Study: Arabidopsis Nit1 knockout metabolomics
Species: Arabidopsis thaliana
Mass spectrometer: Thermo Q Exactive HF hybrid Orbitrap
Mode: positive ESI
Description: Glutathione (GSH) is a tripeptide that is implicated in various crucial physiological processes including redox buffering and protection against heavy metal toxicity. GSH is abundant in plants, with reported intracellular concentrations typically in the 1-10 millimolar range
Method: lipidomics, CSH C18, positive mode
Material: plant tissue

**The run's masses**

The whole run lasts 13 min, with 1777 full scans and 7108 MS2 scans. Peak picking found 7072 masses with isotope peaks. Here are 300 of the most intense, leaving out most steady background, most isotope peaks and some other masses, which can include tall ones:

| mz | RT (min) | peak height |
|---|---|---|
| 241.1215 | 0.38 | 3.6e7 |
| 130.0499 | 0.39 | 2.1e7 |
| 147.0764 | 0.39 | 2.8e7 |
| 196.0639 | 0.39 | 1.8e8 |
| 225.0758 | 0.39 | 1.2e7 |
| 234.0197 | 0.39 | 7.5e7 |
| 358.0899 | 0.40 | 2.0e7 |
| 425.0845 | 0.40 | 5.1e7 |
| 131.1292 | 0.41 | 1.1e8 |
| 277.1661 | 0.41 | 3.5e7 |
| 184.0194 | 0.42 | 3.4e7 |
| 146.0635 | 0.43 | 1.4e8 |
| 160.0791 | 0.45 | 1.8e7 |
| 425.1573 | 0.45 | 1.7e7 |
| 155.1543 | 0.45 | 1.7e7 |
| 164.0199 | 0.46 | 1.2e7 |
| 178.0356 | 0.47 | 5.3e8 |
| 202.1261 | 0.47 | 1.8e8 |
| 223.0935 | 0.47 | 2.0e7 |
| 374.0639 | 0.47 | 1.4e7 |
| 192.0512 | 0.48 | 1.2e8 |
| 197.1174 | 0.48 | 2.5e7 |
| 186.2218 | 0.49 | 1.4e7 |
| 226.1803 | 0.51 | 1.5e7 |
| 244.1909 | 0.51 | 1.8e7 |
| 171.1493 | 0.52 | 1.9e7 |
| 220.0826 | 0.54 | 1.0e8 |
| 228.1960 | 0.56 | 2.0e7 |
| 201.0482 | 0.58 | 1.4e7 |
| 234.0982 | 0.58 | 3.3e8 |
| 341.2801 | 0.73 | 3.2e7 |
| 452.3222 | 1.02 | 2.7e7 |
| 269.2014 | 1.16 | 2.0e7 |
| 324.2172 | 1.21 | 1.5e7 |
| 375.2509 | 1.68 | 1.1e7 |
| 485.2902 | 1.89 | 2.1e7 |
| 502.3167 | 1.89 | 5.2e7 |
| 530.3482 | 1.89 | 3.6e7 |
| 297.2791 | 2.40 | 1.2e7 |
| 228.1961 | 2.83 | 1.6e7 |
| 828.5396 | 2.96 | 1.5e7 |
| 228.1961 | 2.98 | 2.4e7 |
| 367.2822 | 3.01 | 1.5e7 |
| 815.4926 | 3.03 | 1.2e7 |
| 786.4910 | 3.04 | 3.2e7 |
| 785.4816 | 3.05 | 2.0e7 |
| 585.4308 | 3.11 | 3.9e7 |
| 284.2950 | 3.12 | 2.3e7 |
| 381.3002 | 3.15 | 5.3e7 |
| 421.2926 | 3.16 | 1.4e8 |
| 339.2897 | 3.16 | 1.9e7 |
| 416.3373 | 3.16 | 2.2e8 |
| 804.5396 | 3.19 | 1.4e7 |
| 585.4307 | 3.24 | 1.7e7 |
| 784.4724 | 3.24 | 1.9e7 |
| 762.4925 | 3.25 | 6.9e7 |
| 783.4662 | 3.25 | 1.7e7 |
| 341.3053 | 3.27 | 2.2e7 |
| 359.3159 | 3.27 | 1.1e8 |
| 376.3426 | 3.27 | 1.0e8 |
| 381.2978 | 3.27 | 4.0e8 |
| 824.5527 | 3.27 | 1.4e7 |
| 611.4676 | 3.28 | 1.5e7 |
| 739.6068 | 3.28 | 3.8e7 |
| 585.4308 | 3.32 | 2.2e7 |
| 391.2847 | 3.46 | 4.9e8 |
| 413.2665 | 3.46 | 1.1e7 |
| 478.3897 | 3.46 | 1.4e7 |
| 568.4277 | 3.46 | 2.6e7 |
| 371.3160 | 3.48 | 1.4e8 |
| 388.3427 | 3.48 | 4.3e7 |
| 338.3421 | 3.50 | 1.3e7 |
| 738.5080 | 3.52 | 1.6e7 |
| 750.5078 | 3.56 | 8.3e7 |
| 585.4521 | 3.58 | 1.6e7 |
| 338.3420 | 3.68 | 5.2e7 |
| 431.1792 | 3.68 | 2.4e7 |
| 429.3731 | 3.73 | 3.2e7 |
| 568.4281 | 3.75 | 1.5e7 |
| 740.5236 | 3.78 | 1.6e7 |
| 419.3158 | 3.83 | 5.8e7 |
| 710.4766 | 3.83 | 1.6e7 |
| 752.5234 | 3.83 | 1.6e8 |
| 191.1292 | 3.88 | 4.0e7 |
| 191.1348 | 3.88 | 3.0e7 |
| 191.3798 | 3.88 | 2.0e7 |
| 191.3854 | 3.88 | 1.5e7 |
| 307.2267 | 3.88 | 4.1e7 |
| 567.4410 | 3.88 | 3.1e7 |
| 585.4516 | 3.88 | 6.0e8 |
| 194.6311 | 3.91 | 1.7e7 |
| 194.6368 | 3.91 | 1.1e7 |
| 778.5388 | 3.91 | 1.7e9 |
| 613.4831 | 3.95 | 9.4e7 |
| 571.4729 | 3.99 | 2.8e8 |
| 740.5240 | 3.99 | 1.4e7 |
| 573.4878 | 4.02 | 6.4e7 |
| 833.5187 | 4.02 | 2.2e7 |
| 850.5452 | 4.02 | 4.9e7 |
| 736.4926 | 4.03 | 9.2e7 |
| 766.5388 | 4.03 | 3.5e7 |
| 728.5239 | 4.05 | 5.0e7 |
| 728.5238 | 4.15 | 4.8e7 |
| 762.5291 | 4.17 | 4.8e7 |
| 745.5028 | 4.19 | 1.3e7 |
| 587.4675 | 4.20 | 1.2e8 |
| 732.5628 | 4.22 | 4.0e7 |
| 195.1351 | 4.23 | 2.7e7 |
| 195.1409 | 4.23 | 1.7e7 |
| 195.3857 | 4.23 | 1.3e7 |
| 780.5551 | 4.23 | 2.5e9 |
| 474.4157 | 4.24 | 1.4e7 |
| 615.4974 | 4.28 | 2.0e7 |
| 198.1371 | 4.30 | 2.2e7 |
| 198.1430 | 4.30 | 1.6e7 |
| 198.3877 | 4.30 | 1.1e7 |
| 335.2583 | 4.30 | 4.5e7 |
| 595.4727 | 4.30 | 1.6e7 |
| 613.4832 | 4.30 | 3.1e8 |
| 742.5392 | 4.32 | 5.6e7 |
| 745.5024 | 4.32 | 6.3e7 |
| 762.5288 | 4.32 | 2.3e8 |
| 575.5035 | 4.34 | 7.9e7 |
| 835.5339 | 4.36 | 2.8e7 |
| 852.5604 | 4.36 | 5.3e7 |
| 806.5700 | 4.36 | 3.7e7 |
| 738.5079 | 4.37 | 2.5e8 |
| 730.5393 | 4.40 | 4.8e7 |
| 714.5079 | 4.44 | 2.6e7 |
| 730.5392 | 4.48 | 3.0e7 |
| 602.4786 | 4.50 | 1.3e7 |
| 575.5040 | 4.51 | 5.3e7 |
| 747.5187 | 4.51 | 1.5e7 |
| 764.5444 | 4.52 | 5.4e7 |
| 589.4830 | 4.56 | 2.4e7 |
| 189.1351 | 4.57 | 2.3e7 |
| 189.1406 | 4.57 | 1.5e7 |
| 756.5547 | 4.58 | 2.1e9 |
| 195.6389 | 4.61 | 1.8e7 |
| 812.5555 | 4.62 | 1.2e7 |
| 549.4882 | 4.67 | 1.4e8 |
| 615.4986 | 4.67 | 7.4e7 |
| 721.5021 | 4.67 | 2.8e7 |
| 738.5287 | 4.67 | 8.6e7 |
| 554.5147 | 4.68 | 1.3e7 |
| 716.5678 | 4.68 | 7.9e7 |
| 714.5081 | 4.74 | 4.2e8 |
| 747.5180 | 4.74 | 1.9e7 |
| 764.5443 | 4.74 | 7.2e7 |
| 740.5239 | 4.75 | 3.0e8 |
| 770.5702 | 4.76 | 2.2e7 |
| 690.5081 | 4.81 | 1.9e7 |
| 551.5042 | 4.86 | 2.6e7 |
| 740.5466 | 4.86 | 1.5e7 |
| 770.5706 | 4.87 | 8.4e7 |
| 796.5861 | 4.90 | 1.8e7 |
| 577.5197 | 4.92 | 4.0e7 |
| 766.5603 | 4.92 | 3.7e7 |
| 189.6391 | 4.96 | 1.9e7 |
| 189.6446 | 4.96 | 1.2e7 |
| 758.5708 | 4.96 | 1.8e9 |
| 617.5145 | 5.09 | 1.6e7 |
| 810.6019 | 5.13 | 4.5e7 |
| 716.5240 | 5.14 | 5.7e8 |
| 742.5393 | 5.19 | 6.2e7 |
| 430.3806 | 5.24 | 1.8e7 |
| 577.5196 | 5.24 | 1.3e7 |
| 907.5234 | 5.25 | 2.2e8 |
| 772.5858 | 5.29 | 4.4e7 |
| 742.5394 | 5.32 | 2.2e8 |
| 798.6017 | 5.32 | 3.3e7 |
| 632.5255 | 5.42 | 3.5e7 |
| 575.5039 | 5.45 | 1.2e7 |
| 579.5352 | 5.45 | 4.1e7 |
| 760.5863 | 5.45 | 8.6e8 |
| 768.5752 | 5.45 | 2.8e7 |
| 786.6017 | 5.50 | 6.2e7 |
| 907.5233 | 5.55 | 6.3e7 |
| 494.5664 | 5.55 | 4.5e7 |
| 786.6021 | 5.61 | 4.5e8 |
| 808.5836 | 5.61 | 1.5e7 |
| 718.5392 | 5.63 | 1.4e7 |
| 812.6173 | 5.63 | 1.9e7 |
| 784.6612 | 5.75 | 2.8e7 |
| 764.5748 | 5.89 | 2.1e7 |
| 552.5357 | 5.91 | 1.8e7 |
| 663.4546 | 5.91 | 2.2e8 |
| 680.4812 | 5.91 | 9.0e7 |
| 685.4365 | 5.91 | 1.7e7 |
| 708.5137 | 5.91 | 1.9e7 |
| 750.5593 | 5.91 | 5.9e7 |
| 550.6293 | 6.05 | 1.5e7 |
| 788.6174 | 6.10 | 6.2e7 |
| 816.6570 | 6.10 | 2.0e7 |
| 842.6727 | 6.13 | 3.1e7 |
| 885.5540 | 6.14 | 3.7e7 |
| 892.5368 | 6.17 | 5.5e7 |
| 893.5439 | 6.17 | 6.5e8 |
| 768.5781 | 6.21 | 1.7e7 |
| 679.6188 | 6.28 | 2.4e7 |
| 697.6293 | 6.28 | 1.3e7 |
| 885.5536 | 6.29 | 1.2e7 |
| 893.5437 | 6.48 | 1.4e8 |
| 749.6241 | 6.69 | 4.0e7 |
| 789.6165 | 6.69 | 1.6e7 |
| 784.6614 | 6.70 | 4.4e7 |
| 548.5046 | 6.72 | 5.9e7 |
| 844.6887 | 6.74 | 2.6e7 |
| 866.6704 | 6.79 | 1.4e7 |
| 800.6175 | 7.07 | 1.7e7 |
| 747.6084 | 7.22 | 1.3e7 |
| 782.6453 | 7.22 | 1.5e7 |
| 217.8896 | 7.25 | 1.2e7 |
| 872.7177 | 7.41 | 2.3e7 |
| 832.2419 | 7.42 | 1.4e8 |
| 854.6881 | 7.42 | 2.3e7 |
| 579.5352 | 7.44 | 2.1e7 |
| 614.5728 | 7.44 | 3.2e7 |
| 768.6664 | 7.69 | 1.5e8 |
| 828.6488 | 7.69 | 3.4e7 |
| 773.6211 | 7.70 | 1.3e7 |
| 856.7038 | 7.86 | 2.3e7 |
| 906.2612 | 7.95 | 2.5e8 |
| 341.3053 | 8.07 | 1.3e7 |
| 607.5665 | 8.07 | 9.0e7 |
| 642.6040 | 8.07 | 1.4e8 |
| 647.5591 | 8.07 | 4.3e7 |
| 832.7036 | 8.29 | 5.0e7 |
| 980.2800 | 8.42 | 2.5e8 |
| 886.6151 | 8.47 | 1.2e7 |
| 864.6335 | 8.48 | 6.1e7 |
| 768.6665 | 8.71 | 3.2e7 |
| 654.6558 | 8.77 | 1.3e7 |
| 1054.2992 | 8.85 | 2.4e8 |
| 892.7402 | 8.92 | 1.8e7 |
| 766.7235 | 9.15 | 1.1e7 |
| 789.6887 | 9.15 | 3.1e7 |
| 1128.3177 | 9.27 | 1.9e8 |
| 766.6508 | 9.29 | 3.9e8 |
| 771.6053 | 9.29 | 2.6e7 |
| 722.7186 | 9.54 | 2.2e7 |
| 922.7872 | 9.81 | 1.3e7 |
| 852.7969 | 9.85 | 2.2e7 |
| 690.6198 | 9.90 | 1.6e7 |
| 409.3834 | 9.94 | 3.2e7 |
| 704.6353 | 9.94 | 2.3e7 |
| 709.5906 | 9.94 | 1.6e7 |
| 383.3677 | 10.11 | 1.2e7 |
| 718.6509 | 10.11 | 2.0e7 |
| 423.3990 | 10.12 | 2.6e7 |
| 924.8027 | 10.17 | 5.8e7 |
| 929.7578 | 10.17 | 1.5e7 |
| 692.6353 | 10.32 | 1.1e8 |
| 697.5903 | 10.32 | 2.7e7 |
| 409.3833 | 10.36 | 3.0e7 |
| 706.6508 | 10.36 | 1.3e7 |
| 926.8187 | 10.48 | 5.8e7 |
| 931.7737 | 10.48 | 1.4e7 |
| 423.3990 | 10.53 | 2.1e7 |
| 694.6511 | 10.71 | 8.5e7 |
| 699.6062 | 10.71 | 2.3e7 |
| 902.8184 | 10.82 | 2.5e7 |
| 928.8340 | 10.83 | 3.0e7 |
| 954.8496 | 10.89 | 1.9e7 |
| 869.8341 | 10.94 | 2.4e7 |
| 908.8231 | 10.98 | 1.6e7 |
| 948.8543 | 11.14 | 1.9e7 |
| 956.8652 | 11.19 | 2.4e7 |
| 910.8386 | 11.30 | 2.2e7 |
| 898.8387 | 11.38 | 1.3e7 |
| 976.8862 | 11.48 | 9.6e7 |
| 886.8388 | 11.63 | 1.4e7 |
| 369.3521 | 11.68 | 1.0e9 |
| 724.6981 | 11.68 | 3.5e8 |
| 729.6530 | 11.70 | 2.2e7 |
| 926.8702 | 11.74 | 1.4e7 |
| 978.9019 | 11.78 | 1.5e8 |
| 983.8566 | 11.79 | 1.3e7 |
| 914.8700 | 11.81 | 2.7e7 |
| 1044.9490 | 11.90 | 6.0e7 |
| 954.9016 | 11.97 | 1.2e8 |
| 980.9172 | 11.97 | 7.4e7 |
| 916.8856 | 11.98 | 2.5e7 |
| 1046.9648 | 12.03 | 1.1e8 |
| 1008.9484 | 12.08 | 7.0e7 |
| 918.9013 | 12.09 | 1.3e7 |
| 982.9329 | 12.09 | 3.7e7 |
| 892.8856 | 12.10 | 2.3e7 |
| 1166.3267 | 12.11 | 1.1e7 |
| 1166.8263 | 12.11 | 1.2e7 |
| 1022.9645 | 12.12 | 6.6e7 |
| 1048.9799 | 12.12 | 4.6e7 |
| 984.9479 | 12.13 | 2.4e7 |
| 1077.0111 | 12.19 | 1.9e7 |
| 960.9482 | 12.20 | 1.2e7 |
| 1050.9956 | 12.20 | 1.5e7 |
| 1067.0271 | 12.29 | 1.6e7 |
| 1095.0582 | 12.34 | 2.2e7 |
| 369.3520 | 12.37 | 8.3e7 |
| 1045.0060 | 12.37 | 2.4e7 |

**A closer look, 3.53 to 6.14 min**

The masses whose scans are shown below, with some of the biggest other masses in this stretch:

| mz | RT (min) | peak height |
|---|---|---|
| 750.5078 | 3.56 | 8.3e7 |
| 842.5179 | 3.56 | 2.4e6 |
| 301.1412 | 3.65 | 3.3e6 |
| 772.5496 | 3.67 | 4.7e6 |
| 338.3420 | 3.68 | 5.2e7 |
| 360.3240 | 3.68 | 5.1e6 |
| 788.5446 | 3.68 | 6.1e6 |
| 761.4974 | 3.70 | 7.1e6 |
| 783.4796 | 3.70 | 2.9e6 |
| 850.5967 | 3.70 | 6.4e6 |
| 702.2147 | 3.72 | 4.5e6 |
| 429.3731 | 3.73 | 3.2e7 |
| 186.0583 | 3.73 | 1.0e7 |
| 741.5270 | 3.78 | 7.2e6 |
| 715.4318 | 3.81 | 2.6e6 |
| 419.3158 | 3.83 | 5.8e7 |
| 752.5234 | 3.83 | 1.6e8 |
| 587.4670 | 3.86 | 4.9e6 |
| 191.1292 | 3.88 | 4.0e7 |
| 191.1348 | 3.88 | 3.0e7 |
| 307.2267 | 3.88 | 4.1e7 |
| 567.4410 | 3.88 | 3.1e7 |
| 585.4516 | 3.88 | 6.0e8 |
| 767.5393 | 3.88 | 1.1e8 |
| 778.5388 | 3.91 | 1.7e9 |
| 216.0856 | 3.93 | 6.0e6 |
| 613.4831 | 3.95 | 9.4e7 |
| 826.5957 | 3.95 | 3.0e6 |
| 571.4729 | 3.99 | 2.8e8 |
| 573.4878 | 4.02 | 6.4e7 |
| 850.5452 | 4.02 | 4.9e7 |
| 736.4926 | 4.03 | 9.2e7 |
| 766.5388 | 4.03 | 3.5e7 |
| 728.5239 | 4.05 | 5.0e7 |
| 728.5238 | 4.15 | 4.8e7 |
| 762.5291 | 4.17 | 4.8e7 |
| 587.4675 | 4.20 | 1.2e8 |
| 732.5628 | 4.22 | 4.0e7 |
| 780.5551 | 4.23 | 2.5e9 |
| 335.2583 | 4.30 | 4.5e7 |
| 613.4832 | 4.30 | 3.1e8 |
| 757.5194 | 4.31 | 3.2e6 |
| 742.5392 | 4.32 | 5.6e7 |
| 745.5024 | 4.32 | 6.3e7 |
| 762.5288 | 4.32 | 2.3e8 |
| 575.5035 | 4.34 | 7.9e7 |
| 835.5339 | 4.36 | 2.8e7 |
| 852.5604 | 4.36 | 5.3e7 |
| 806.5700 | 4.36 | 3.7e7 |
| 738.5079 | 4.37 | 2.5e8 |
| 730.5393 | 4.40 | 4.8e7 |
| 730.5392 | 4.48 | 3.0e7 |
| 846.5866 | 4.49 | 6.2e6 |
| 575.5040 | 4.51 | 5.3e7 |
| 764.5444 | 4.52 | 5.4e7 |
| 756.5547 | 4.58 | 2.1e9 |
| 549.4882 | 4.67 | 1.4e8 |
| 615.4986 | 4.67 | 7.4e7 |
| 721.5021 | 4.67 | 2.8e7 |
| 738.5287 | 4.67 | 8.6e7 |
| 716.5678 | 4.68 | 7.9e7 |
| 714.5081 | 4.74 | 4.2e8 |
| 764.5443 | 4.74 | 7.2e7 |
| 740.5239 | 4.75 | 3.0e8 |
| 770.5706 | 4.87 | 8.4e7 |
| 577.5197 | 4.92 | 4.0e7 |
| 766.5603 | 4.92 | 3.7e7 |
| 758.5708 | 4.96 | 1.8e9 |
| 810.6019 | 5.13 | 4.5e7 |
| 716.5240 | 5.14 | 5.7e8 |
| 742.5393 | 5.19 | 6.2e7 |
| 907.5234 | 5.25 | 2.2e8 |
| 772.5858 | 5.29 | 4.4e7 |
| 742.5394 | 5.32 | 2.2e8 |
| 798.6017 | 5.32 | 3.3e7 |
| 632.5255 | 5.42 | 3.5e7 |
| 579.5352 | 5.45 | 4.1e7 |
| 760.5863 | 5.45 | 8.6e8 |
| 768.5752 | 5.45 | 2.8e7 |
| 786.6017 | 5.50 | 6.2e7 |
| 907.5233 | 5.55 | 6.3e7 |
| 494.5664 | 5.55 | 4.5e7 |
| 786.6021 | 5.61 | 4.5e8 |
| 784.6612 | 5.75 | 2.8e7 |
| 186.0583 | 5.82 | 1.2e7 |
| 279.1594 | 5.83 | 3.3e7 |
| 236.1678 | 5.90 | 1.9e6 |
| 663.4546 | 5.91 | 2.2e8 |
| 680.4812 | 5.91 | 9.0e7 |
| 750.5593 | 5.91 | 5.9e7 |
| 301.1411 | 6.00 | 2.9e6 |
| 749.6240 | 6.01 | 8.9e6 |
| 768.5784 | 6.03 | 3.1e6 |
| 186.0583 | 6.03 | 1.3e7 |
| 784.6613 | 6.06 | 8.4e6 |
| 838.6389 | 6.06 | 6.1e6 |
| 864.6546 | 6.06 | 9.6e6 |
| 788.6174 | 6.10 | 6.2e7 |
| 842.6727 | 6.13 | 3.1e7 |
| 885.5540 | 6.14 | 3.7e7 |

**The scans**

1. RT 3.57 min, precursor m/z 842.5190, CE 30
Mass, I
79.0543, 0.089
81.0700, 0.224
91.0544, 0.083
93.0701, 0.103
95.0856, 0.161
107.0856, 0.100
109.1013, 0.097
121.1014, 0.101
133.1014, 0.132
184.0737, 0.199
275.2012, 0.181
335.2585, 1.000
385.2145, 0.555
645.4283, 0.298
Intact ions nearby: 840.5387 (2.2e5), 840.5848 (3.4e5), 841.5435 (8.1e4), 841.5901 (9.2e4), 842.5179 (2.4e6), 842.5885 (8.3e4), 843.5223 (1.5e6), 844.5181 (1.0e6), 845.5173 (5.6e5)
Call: Small ions: 133.1014 C10H13+, 109.1013 C8H13+, 107.0856 C8H11+, 95.0856 C7H11+, 93.0701 C7H9+, 91.0544 C7H7+, 81.0700 C6H9+, 79.0543 C6H7+. Formula: undetermined. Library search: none.

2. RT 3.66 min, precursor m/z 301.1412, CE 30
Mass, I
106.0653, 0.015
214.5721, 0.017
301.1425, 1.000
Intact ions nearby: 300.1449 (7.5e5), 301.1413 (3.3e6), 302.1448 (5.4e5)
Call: Ion formula C16H22NaO4+; adduct and structure open. Another ion of the same compound would help confirm this.

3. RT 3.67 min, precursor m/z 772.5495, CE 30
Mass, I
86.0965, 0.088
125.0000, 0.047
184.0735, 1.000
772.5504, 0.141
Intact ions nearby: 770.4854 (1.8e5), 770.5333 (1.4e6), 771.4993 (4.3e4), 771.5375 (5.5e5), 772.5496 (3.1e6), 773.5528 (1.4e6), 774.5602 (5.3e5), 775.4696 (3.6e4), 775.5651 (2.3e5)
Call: Probably PC 34:3;O, C42H78NO9P, as [M+H]+. (p = 0.87).
Assigned peaks: 86.0965: C5H12N+; 125.0000: C2H6O4P+; 184.0735: C5H15NO4P+; 772.5504: C42H79NO9P+ (precursor)

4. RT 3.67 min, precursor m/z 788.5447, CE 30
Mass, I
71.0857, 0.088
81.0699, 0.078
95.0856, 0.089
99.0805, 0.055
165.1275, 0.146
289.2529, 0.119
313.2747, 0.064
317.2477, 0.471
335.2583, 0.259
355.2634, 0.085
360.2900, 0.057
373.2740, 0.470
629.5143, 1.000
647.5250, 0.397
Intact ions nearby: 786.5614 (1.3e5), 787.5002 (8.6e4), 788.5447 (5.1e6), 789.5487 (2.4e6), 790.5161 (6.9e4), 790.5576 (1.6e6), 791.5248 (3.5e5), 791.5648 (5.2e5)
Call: Best ion formula, uncertain: C42H79NO10P+. (p = 0.82). Class: Glycerophospholipids.
Assigned peaks: 71.0857: C5H11+; 81.0699: C6H9+; 95.0856: C7H11+; 99.0805: C6H11O+; 165.1275: C11H17O+; 289.2529: C20H33O+; 313.2747: C19H37O3+; 317.2477: C21H33O2+; 335.2583: C21H35O3+; 355.2634: C24H35O2+; 360.2900: C23H38NO2+; 373.2740: C24H37O3+; 629.5143: C40H69O5+; 647.5250: C40H71O6+

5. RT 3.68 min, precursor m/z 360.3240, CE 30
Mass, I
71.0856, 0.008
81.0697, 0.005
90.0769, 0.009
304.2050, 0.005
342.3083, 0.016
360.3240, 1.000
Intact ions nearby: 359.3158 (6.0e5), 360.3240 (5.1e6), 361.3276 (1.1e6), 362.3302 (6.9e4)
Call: Ion formula C22H43NNaO+; adduct and structure open. Another ion of the same compound would help confirm this.

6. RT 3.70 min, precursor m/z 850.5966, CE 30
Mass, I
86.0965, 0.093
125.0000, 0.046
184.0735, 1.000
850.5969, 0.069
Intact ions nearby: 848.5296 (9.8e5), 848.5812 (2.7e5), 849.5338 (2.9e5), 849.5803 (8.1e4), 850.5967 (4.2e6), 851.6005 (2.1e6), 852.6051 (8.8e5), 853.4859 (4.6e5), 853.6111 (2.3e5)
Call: Likely formula C48H84NO9P ([M+H]+, ion C48H85NO9P+). (p = 0.89). Class: Glycerophospholipids.
Assigned peaks: 86.0965: C5H12N+; 125.0000: C2H6O4P+; 184.0735: C5H15NO4P+; 850.5969: C48H85NO9P+ (precursor)

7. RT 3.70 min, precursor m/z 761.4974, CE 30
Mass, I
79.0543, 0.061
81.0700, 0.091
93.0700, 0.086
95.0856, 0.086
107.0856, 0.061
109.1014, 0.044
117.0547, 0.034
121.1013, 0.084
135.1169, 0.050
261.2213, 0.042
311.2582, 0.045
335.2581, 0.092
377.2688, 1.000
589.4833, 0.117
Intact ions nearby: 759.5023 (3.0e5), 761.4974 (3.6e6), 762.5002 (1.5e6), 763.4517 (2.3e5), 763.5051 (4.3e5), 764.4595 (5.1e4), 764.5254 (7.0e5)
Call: Best ion formula, uncertain: C40H74O11P+.
Assigned peaks: 79.0543: C6H7+; 81.0700: C6H9+; 93.0700: C7H9+; 95.0856: C7H11+; 107.0856: C8H11+; 109.1014: C8H13+; 135.1169: C10H15+; 261.2213: C18H29O+; 311.2582: C19H35O3+; 335.2581: C21H35O3+; 377.2688: C23H37O4+; 589.4833: C37H65O5+

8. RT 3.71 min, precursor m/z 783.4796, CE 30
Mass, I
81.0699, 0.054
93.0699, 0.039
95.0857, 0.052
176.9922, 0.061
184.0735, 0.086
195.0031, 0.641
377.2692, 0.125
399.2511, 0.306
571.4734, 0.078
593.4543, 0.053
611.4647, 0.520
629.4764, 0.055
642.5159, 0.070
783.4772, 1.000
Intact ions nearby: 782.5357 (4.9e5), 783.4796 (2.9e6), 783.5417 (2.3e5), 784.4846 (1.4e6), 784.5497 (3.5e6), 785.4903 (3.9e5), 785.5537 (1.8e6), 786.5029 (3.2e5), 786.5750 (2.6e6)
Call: Best ion formula, uncertain: C40H73NaO11P+.
Assigned peaks: 81.0699: C6H9+; 93.0699: C7H9+; 95.0857: C7H11+; 176.9922: C3H7NaO5P+; 195.0031: C3H9NaO6P+; 377.2692: C23H37O4+; 571.4734: C37H63O4+; 783.4772: C40H73NaO11P+ (precursor)

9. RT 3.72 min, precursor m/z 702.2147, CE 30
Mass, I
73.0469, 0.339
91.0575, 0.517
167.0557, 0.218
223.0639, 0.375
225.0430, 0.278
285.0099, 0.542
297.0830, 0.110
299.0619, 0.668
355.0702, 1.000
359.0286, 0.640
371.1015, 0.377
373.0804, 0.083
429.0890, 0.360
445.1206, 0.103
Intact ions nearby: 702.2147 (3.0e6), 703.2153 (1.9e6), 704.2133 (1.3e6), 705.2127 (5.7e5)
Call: Likely siloxane background ion. (p = 0.95)

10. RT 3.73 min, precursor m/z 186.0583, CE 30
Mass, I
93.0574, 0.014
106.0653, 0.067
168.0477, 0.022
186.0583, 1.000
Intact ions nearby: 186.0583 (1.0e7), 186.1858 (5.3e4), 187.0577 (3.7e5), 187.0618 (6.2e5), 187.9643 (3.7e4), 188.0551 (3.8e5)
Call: Best ion formula, uncertain: C8H12NO2S+. The call may need more than this one scan. (p = 0.82).
Assigned peaks: 93.0574: C6H7N+•; 106.0653: C7H8N+ (loss of CH4O2S); 168.0477: C8H10NOS+ (loss of H2O); 186.0583: C8H12NO2S+ (precursor)

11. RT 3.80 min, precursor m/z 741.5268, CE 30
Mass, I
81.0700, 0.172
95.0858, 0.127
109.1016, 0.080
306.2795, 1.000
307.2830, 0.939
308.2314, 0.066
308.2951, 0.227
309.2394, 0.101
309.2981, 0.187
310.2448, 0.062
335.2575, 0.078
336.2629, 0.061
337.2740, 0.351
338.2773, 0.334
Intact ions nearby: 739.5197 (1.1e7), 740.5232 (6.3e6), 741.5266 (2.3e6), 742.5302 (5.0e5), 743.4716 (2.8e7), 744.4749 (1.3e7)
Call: Tentatively LNAPE 18:2/N-18:2, CCCCCC=CCC=CCCCCCCCC(=O)NCCOP(=O)(O)OCC(O)COC(=O)CCCCCCCC=CCC=CCCCCC or a related isomer (C41H74NO8P, [M+H]+). The selected precursor is its M+1 isotope peak. (p = 0.53)

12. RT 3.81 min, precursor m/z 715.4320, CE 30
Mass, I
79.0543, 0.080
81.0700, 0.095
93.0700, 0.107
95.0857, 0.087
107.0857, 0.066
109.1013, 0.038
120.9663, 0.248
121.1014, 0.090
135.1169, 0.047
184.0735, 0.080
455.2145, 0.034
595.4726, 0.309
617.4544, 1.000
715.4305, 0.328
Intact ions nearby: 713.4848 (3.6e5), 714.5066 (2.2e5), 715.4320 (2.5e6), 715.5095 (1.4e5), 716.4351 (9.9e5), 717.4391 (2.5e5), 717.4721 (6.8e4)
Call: Probably PA 36:6, C39H65O8P, as [M+Na]+. (p = 0.86).
Assigned peaks: 79.0543: C6H7+; 81.0700: C6H9+; 93.0700: C7H9+; 95.0857: C7H11+; 107.0857: C8H11+; 135.1169: C10H15+; 617.4544: C39H62NaO4+ (loss of H3PO4); 715.4305: C39H65NaO8P+ (precursor)

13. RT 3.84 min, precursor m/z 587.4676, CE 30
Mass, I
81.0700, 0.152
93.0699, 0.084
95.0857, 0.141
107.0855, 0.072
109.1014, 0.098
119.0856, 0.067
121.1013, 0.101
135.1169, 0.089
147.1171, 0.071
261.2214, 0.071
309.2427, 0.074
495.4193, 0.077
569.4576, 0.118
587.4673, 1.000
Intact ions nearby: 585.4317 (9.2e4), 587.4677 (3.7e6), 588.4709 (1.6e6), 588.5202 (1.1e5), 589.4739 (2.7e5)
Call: Best ion formula, uncertain: C37H63O5+. (p = 0.88). Class: Glycerolipids.
Assigned peaks: 81.0700: C6H9+; 93.0699: C7H9+; 95.0857: C7H11+; 107.0855: C8H11+; 109.1014: C8H13+; 119.0856: C9H11+; 135.1169: C10H15+; 147.1171: C11H15+; 261.2214: C18H29O+; 309.2427: C19H33O3+; 495.4193: C34H55O2+ (loss of C3H8O3); 569.4576: C37H61O4+ (loss of H2O); 587.4673: C37H63O5+ (precursor)

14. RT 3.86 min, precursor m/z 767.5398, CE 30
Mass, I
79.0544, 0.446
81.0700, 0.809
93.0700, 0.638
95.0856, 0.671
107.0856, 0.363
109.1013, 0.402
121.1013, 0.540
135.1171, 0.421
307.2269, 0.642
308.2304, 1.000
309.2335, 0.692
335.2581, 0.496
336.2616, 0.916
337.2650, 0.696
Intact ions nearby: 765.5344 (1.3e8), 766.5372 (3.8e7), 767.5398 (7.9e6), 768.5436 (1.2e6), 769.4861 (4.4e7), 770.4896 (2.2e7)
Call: Small ions: 135.1171 C10H15+, 109.1013 C8H13+, 107.0856 C8H11+, 95.0856 C7H11+, 93.0700 C7H9+, 81.0700 C6H9+, 79.0544 C6H7+. Formula: undetermined. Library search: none.

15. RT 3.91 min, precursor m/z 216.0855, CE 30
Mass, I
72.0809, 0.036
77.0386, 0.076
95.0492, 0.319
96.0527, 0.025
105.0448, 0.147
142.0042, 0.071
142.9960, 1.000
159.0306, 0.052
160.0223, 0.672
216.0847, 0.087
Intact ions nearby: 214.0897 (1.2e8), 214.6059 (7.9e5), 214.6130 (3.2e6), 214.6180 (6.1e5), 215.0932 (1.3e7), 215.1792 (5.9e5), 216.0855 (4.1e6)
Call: Neutral losses: C4H8 to 160.0223. Small ions: 105.0448 C6H5N2+, 95.0492 C6H7O+, 77.0386 C6H5+. Formula: undetermined. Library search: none.

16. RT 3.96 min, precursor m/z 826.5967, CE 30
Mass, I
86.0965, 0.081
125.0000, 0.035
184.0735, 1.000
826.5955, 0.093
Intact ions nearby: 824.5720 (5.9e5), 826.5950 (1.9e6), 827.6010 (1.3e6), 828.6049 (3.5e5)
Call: Probably PC 38:4;O, C46H84NO9P, as [M+H]+. (p = 0.79).
Assigned peaks: 86.0965: C5H12N+; 184.0735: C5H15NO4P+; 826.5955: C46H85NO9P+ (precursor)

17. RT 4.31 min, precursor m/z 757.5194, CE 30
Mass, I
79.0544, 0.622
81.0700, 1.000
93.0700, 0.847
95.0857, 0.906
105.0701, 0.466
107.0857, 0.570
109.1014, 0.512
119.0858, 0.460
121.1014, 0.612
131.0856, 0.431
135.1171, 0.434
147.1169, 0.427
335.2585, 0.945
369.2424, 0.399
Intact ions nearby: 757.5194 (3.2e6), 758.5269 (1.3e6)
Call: Small ions: 147.1169 C11H15+, 135.1171 C10H15+, 131.0856 C10H11+, 119.0858 C9H11+, 109.1014 C8H13+, 107.0857 C8H11+, 105.0701 C8H9+, 95.0857 C7H11+, 93.0700 C7H9+, 81.0700 C6H9+, 79.0544 C6H7+. Ranked ion formulas (unconfirmed): C52H69O4+ 0.42. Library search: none.

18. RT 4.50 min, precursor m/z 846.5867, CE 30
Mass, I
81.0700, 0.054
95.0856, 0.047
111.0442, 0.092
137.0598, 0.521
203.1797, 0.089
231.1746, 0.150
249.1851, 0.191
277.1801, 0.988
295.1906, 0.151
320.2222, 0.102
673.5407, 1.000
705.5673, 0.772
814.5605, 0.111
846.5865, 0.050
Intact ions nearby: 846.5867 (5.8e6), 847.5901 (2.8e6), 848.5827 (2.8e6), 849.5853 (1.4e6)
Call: Neutral losses: CH4O to 814.5605, C2H8NO4P to 705.5673. Small ions: 137.0598 C8H9O2+, 111.0442 C6H7O2+, 81.0700 C6H9+. Formula: undetermined. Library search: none.

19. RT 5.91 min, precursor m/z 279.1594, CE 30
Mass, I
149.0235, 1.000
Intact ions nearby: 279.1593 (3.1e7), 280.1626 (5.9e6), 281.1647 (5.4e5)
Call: Tentatively Dibutyl phthalate, CCCCOC(=O)c1ccccc1C(=O)OCCCC or a related isomer (C16H22O4, [M+H]+). (p = 0.62). Class: Benzene and substituted derivatives.
Possible structures for C16H22O4 [M+H]+ (probability): Dibutyl phthalate, CCCCOC(=O)c1ccccc1C(=O)OCCCC (44%); Diisobutyl phthalate, CC(C)COC(=O)c1ccccc1C(=O)OCC(C)C (7%); Octyl hydrogen phthalate, CCCCCCCCOC(=O)c1ccccc1C(=O)O (5%); not listed (44%)
Assigned peaks: 149.0235: C8H5O3+

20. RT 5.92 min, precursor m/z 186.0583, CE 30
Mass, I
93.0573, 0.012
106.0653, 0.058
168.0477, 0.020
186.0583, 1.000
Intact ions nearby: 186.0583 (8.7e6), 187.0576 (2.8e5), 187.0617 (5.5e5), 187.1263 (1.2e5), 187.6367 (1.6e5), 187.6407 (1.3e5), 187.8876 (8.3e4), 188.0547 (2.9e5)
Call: Best ion formula, uncertain: C8H12NO2S+. The call may need more than this one scan. (p = 0.71).
Assigned peaks: 93.0573: C6H7N+•; 106.0653: C7H8N+ (loss of CH4O2S); 168.0477: C8H10NOS+ (loss of H2O); 186.0583: C8H12NO2S+ (precursor)

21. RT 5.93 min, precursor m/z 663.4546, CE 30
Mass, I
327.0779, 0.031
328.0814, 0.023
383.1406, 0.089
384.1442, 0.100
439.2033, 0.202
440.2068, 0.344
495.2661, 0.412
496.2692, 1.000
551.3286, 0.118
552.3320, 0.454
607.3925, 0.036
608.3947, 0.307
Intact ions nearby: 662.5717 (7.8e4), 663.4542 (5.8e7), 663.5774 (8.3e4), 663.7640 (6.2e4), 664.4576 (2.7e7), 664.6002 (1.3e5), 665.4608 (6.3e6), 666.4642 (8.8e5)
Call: Likely Tris(2,4-di-tert-butylphenyl)phosphate, CC(C)(C)c1ccc(OP(=O)(Oc2ccc(C(C)(C)C)cc2C(C)(C)C)Oc2ccc(C(C)(C)C)cc2C(C)(C)C)c(C(C)(C)C)c1 (C42H63O4P, [M+H]+).

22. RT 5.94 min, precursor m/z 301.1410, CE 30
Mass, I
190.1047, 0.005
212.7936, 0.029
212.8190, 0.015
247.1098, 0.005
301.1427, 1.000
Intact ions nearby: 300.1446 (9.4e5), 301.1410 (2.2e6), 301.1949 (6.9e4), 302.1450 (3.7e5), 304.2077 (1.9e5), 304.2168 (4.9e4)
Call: Ion formula C16H22NaO4+; adduct and structure open. Another ion of the same compound would help confirm this.

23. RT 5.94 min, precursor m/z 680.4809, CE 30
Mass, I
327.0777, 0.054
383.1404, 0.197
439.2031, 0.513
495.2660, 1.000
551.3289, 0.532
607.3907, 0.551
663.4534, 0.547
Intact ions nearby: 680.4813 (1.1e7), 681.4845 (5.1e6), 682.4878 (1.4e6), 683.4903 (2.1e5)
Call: Appears at about the same time as scan 21, and the two masses fit one molecule, C42H63O4P, as [M+H]+ there and [M+NH4]+ here. Likely Tris(2,4-di-tert-butylphenyl)phosphate, CC(C)(C)c1ccc(OP(=O)(Oc2ccc(C(C)(C)C)cc2C(C)(C)C)Oc2ccc(C(C)(C)C)cc2C(C)(C)C)c(C(C)(C)C)c1 (C42H63O4P, [M+NH4]+). (p = 0.71). Class: Organic phosphoric acids and derivatives.
Possible structures for C42H63O4P [M+NH4]+ (probability): Tris(2,4-di-tert-butylphenyl)phosphate, CC(C)(C)c1ccc(OP(=O)(Oc2ccc(C(C)(C)C)cc2C(C)(C)C)Oc2ccc(C(C)(C)C)cc2C(C)(C)C)c(C(C)(C)C)c1 (71%); tris(3,5-ditert-butylphenyl) phosphate, CC(C)(C)c1cc(OP(=O)(Oc2cc(C(C)(C)C)cc(C(C)(C)C)c2)Oc2cc(C(C)(C)C)cc(C(C)(C)C)c2)cc(C(C)(C)C)c1 (4%); not listed (25%)
Assigned peaks: 327.0777: C18H16O4P+; 383.1404: C22H24O4P+; 439.2031: C26H32O4P+; 495.2660: C30H40O4P+; 551.3289: C34H48O4P+; 607.3907: C38H56O4P+ (loss of C4H11N); 663.4534: C42H64O4P+ (loss of NH3)

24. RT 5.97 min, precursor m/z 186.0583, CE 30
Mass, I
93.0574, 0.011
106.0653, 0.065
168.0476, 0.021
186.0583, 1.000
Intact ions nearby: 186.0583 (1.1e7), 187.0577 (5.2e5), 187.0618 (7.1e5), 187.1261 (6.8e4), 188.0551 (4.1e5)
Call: Best ion formula, uncertain: C8H12NO2S+. The call may need more than this one scan. (p = 0.81).
Assigned peaks: 93.0574: C6H7N+•; 106.0653: C7H8N+ (loss of CH4O2S); 168.0476: C8H10NOS+ (loss of H2O); 186.0583: C8H12NO2S+ (precursor)

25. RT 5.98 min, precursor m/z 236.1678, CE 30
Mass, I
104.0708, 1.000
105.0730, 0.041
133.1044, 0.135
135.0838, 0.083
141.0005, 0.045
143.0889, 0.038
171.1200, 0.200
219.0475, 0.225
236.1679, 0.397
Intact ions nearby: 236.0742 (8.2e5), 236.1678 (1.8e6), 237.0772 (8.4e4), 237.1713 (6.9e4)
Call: Ranked ion formulas (unconfirmed): C11H26NO2S+ 0.76. If C11H26NO2S+: assigned ions: 171.1200 C10H19S+, 135.0838 C6H15OS+, 133.1044 C7H17S+, 104.0708 C4H10NO2+. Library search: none.

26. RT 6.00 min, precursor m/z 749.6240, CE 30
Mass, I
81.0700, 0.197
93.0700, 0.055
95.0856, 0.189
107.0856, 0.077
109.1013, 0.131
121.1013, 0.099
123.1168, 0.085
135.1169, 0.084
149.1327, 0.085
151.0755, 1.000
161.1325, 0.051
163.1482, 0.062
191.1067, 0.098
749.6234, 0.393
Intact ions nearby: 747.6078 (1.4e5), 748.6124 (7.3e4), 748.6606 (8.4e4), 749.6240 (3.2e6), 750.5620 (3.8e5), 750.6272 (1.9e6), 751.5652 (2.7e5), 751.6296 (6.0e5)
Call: Best ion formula, uncertain: C53H81O2+. (p = 0.76). Class: Prenol lipids.
Possible structures for C53H80O2 [M+H]+ (probability): Plastoquinone, CC(C)=CCCC(C)=CCCC(C)=CCCC(C)=CCCC(C)=CCCC(C)=CCCC(C)=CCCC(C)=CCCC(C)=CCC1=CC(=O)C(C)=C(C)C1=O (23%); CC(C)=CCCC(C)=CCCC(C)=CCCC(C)=CCCC(C)=CCCC=C(C)CCC(C)=CCCC(C)=CCCC(C)=CCC1=CC(=O)C(C)=C(C)C1=O (4%); not listed (73%)
Assigned peaks: 81.0700: C6H9+; 93.0700: C7H9+; 95.0856: C7H11+; 107.0856: C8H11+; 109.1013: C8H13+; 123.1168: C9H15+; 135.1169: C10H15+; 149.1327: C11H17+; 151.0755: C9H11O2+; 161.1325: C12H17+; 163.1482: C12H19+; 191.1067: C12H15O2+; 749.6234: C53H81O2+ (precursor)

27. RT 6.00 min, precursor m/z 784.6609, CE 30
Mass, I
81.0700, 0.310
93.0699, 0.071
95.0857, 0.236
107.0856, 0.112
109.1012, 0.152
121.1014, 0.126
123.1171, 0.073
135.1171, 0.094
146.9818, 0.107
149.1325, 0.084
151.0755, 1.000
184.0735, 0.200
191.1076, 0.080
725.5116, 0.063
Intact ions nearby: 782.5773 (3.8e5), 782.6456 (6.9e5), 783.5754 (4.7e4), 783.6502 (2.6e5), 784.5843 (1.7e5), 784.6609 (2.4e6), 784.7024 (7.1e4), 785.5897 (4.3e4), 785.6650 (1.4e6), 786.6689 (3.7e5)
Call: Best ion formula, uncertain: C53H86NO3+. (p = 0.58).
Assigned peaks: 81.0700: C6H9+; 93.0699: C7H9+; 95.0857: C7H11+; 107.0856: C8H11+; 109.1012: C8H13+; 123.1171: C9H15+; 135.1171: C10H15+; 149.1325: C11H17+; 151.0755: C9H11O2+; 191.1076: C12H15O2+

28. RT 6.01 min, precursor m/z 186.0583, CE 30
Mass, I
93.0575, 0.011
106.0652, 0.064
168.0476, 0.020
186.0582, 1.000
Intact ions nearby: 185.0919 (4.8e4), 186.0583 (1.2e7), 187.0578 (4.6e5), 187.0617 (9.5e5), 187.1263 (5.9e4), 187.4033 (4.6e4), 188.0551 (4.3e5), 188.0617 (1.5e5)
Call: Best ion formula, uncertain: C8H12NO2S+. The call may need more than this one scan. (p = 0.73).
Assigned peaks: 93.0575: C6H7N+•; 106.0652: C7H8N+ (loss of CH4O2S); 168.0476: C8H10NOS+ (loss of H2O); 186.0582: C8H12NO2S+ (precursor)

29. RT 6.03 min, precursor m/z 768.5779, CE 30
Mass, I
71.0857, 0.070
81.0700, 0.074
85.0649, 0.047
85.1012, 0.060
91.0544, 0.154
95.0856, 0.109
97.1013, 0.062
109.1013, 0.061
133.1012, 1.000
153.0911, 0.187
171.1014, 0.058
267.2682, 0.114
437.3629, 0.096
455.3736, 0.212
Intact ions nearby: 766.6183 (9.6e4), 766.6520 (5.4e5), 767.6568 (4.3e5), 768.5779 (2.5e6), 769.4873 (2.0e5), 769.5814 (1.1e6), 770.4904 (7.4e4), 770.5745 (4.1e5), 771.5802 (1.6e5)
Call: Likely formula C47H74O7 ([M+NH4]+, ion C47H78NO7+). (p = 0.80).
Possible structures for C47H74O7 [M+NH4]+ (probability): CCCCCCCCCCCCCCCCCC(=O)OCC(O)C1OC(c2ccc(CCC)cc2)OC2C(CCC)OC(c3ccc(CCC)cc3)OC12 (in silico) (8%); CCCCCCCCCCCCCCCCCC(=O)OC(CO)C1OC(c2ccc(CCC)cc2)OC2C(CCC)OC(c3ccc(CCC)cc3)OC12 (in silico) (5%); not listed (87%)
Assigned peaks: 71.0857: C5H11+; 81.0700: C6H9+; 85.0649: C5H9O+; 85.1012: C6H13+; 91.0544: C7H7+; 95.0856: C7H11+; 97.1013: C7H13+; 109.1013: C8H13+; 133.1012: C10H13+; 153.0911: C9H13O2+; 171.1014: C9H15O3+; 267.2682: C18H35O+; 437.3629: C27H49O4+; 455.3736: C27H51O5+

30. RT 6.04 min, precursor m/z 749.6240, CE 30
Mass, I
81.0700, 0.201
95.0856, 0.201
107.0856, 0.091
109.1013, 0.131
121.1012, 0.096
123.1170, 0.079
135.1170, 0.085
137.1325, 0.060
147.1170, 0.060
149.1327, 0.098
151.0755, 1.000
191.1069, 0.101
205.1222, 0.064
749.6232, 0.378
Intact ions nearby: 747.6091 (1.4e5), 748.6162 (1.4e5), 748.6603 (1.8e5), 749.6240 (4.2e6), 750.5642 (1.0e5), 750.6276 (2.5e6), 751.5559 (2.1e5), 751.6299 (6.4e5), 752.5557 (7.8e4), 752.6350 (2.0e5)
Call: Best ion formula, uncertain: C53H81O2+. (p = 0.76). Class: Prenol lipids.
Possible structures for C53H80O2 [M+H]+ (probability): Plastoquinone, CC(C)=CCCC(C)=CCCC(C)=CCCC(C)=CCCC(C)=CCCC(C)=CCCC(C)=CCCC(C)=CCCC(C)=CCC1=CC(=O)C(C)=C(C)C1=O (23%); CC(C)=CCCC(C)=CCCC(C)=CCCC(C)=CCCC(C)=CCCC=C(C)CCC(C)=CCCC(C)=CCCC(C)=CCC1=CC(=O)C(C)=C(C)C1=O (4%); not listed (73%)
Assigned peaks: 81.0700: C6H9+; 95.0856: C7H11+; 107.0856: C8H11+; 109.1013: C8H13+; 123.1170: C9H15+; 135.1170: C10H15+; 137.1325: C10H17+; 147.1170: C11H15+; 149.1327: C11H17+; 151.0755: C9H11O2+; 191.1069: C12H15O2+; 205.1222: C13H17O2+; 749.6232: C53H81O2+ (precursor)

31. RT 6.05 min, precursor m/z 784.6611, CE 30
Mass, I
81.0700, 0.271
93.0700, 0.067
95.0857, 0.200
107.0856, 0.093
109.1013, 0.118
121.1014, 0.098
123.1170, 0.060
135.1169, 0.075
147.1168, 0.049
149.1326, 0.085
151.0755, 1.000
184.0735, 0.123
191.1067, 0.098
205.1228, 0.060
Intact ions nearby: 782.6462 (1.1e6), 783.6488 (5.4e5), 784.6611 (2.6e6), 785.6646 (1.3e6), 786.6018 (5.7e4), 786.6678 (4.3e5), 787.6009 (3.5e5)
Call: Best ion formula, uncertain: C53H86NO3+. (p = 0.58).
Assigned peaks: 81.0700: C6H9+; 93.0700: C7H9+; 95.0857: C7H11+; 107.0856: C8H11+; 109.1013: C8H13+; 123.1170: C9H15+; 135.1169: C10H15+; 147.1168: C11H15+; 149.1326: C11H17+; 151.0755: C9H11O2+; 191.1067: C12H15O2+; 205.1228: C13H17O2+

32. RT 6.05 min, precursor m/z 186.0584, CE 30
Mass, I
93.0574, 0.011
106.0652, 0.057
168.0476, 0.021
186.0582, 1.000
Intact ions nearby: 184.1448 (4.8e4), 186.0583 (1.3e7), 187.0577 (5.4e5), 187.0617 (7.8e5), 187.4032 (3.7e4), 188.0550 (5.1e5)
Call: Best ion formula, uncertain: C8H12NO2S+. The call may need more than this one scan. (p = 0.82).
Assigned peaks: 93.0574: C6H7N+•; 106.0652: C7H8N+ (loss of CH4O2S); 168.0476: C8H10NOS+ (loss of H2O); 186.0582: C8H12NO2S+ (precursor)

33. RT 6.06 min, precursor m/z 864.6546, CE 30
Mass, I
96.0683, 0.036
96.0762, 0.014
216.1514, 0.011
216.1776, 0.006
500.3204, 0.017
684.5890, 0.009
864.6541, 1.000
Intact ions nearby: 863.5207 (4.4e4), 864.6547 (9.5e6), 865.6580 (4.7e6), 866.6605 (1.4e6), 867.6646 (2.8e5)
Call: Ion formula C48H91NNaO10+; adduct and structure open.

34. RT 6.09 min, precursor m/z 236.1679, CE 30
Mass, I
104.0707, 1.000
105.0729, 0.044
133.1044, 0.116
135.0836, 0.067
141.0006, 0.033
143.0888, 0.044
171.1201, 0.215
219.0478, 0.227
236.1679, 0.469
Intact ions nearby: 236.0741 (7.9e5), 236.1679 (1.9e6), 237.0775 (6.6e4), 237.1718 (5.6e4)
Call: Ranked ion formulas (unconfirmed): C11H26NO2S+ 0.77. If C11H26NO2S+: fragments: 171.1201 C10H19S+, 143.0888 C8H15S+, 135.0836 C6H15OS+, 133.1044 C7H17S+, 104.0707 C4H10NO2+. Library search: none.

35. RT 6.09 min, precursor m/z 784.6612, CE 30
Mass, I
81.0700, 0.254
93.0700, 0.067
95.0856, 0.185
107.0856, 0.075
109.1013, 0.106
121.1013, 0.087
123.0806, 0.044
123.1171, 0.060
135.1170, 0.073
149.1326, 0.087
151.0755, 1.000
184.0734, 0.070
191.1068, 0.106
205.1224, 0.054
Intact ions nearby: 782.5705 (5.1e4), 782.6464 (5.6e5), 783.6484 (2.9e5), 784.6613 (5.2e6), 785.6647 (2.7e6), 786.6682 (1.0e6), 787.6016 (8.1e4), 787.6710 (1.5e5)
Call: Best ion formula, uncertain: C53H86NO3+. (p = 0.58).
Assigned peaks: 81.0700: C6H9+; 93.0700: C7H9+; 95.0856: C7H11+; 107.0856: C8H11+; 109.1013: C8H13+; 123.0806: C8H11O+; 123.1171: C9H15+; 135.1170: C10H15+; 149.1326: C11H17+; 151.0755: C9H11O2+; 191.1068: C12H15O2+; 205.1224: C13H17O2+

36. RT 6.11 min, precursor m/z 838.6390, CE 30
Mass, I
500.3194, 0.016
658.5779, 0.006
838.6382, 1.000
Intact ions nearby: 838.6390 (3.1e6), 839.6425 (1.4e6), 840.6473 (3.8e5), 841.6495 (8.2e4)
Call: Likely formula C46H89NO10 ([M+Na]+, ion C46H89NNaO10+). This scan alone may not settle the call. (p = 0.78).
Assigned peaks: 500.3194: C24H47NNaO8+; 838.6382: C46H89NNaO10+ (precursor)

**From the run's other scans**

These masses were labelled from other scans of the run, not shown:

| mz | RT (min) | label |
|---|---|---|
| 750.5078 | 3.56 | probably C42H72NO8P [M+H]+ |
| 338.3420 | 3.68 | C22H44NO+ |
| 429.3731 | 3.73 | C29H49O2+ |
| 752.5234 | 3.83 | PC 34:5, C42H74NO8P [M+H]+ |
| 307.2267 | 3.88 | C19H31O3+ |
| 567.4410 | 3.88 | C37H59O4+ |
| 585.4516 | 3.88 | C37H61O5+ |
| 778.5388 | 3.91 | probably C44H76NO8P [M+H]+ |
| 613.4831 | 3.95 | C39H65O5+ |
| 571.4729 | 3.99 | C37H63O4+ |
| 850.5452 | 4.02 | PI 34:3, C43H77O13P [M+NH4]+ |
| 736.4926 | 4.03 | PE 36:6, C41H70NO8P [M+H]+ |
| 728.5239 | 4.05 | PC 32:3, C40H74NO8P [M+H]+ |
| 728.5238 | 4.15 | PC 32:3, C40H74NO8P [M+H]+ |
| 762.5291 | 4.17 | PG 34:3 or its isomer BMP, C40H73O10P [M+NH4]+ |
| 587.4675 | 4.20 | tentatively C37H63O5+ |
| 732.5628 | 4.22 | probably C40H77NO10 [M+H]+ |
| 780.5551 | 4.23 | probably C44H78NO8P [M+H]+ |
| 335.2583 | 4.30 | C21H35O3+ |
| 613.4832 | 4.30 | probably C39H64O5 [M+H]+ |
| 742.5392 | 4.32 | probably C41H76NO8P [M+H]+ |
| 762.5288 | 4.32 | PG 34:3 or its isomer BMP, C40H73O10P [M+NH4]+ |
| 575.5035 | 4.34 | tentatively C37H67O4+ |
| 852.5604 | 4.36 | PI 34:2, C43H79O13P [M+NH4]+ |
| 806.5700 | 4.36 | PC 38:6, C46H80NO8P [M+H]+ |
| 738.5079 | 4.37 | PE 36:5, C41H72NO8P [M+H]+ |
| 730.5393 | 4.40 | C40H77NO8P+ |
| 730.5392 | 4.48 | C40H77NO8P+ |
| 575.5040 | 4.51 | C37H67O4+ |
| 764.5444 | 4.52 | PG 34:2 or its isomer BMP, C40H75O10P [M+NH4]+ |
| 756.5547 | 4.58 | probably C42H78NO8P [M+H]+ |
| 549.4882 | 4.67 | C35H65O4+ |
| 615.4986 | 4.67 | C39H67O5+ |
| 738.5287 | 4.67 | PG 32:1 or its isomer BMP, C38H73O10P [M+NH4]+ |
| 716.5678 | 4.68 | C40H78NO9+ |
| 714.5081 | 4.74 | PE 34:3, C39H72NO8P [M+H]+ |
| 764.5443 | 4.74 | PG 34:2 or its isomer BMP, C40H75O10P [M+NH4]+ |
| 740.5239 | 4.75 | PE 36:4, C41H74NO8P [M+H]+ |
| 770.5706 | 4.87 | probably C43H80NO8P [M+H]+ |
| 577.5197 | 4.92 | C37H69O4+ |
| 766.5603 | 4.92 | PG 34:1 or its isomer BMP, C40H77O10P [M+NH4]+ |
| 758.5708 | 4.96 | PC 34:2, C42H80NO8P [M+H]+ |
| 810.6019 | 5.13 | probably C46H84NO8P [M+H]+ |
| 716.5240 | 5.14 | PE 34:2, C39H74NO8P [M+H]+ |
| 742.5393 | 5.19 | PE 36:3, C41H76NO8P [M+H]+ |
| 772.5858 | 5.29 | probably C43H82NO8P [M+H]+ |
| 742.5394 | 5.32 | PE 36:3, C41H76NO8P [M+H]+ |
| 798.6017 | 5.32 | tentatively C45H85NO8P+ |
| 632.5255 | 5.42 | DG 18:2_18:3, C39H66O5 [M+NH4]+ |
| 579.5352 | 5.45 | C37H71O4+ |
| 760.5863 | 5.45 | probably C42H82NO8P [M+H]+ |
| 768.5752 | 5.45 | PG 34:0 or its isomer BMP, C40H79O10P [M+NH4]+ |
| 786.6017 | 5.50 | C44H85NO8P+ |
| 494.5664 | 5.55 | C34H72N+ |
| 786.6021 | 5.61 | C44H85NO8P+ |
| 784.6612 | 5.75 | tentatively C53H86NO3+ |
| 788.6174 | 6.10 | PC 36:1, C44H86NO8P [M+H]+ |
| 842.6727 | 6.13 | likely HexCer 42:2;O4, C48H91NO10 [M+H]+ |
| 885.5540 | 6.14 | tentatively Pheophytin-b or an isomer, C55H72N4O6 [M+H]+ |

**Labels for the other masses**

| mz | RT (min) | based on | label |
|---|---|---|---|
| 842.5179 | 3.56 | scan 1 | no label |
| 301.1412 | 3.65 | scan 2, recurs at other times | probably C16H22NaO4+ (perhaps background, or a peak's tail) |
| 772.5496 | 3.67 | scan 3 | likely PC 34:3;O, C42H78NO9P [M+H]+ |
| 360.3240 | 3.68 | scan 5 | probably C22H43NNaO+ |
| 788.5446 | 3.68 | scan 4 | tentatively C42H79NO10P+ |
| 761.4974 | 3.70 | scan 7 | tentatively C40H74O11P+ |
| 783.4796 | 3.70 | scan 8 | tentatively C40H73NaO11P+ |
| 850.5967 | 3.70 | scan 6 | probably C48H84NO9P [M+H]+ |
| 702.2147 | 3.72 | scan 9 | probably a siloxane background ion |
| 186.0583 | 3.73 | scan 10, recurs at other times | tentatively C8H12NO2S+ (perhaps background, or a peak's tail) |
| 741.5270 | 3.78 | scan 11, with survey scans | probably an isotope peak of 740.5236 |
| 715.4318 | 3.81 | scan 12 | likely PA 36:6, C39H65O8P [M+Na]+ |
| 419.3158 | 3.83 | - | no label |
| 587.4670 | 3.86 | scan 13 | tentatively C37H63O5+ |
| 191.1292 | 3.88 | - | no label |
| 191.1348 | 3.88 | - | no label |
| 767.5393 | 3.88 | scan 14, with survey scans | probably an isotope peak of 764.5317 |
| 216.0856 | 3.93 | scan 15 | no label |
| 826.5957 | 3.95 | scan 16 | likely PC 38:4;O, C46H84NO9P [M+H]+ |
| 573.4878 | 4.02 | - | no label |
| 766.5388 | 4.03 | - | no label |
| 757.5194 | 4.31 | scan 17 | no label |
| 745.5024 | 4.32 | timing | probably [M+H]+ of the molecule that gives 762.5288 (PG 34:3 or its isomer BMP) |
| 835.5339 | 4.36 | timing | probably [M+H]+ of the molecule that gives 852.5604 (PI 34:2) |
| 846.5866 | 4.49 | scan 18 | no label |
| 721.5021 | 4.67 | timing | probably [M+H]+ of the molecule that gives 738.5287 (PG 32:1 or its isomer BMP) |
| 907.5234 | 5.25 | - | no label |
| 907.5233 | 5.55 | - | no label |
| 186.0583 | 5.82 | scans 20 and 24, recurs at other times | tentatively C8H12NO2S+ (perhaps background, or a peak's tail) |
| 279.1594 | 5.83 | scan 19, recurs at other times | tentatively Dibutyl phthalate or an isomer, C16H22O4 [M+H]+, usually a lab contaminant (perhaps background, or a peak's tail) |
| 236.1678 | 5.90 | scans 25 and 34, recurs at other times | no label (perhaps background, or a peak's tail) |
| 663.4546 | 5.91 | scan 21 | likely Tris(2,4-di-tert-butylphenyl)phosphate, C42H63O4P [M+H]+, usually a lab contaminant |
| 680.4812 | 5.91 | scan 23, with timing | probably [M+NH4]+ of the molecule that gives 663.4546 (likely Tris(2,4-di-tert-butylphenyl)phosphate), usually a lab contaminant |
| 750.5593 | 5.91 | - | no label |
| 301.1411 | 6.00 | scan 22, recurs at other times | probably C16H22NaO4+ (perhaps background, or a peak's tail) |
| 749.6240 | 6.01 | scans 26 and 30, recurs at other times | tentatively C53H81O2+ (perhaps background, or a peak's tail) |
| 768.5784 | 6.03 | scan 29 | probably C47H74O7 [M+NH4]+ |
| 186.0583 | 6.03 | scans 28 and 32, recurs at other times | tentatively C8H12NO2S+ (perhaps background, or a peak's tail) |
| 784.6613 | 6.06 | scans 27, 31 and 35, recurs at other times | tentatively C53H86NO3+ (perhaps background, or a peak's tail) |
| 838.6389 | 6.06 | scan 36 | probably C46H89NO10 [M+Na]+ |
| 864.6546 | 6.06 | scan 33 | probably C48H91NNaO10+ |

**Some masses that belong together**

- At 4.32 min, 2 masses probably come from one molecule, PG 34:3 or its isomer BMP (C40H73O10P): 762.5288 [M+NH4]+ and 745.5024 [M+H]+.
- At 4.36 min, 2 masses probably come from one molecule, PI 34:2 (C43H79O13P): 852.5604 [M+NH4]+ and 835.5339 [M+H]+.
- At 4.67 min, 2 masses probably come from one molecule, PG 32:1 or its isomer BMP (C38H73O10P): 738.5287 [M+NH4]+ and 721.5021 [M+H]+.
- At 5.91 min, 2 masses probably come from one molecule, likely Tris(2,4-di-tert-butylphenyl)phosphate (C42H63O4P), usually a lab contaminant: 663.4546 [M+H]+ and 680.4812 [M+NH4]+.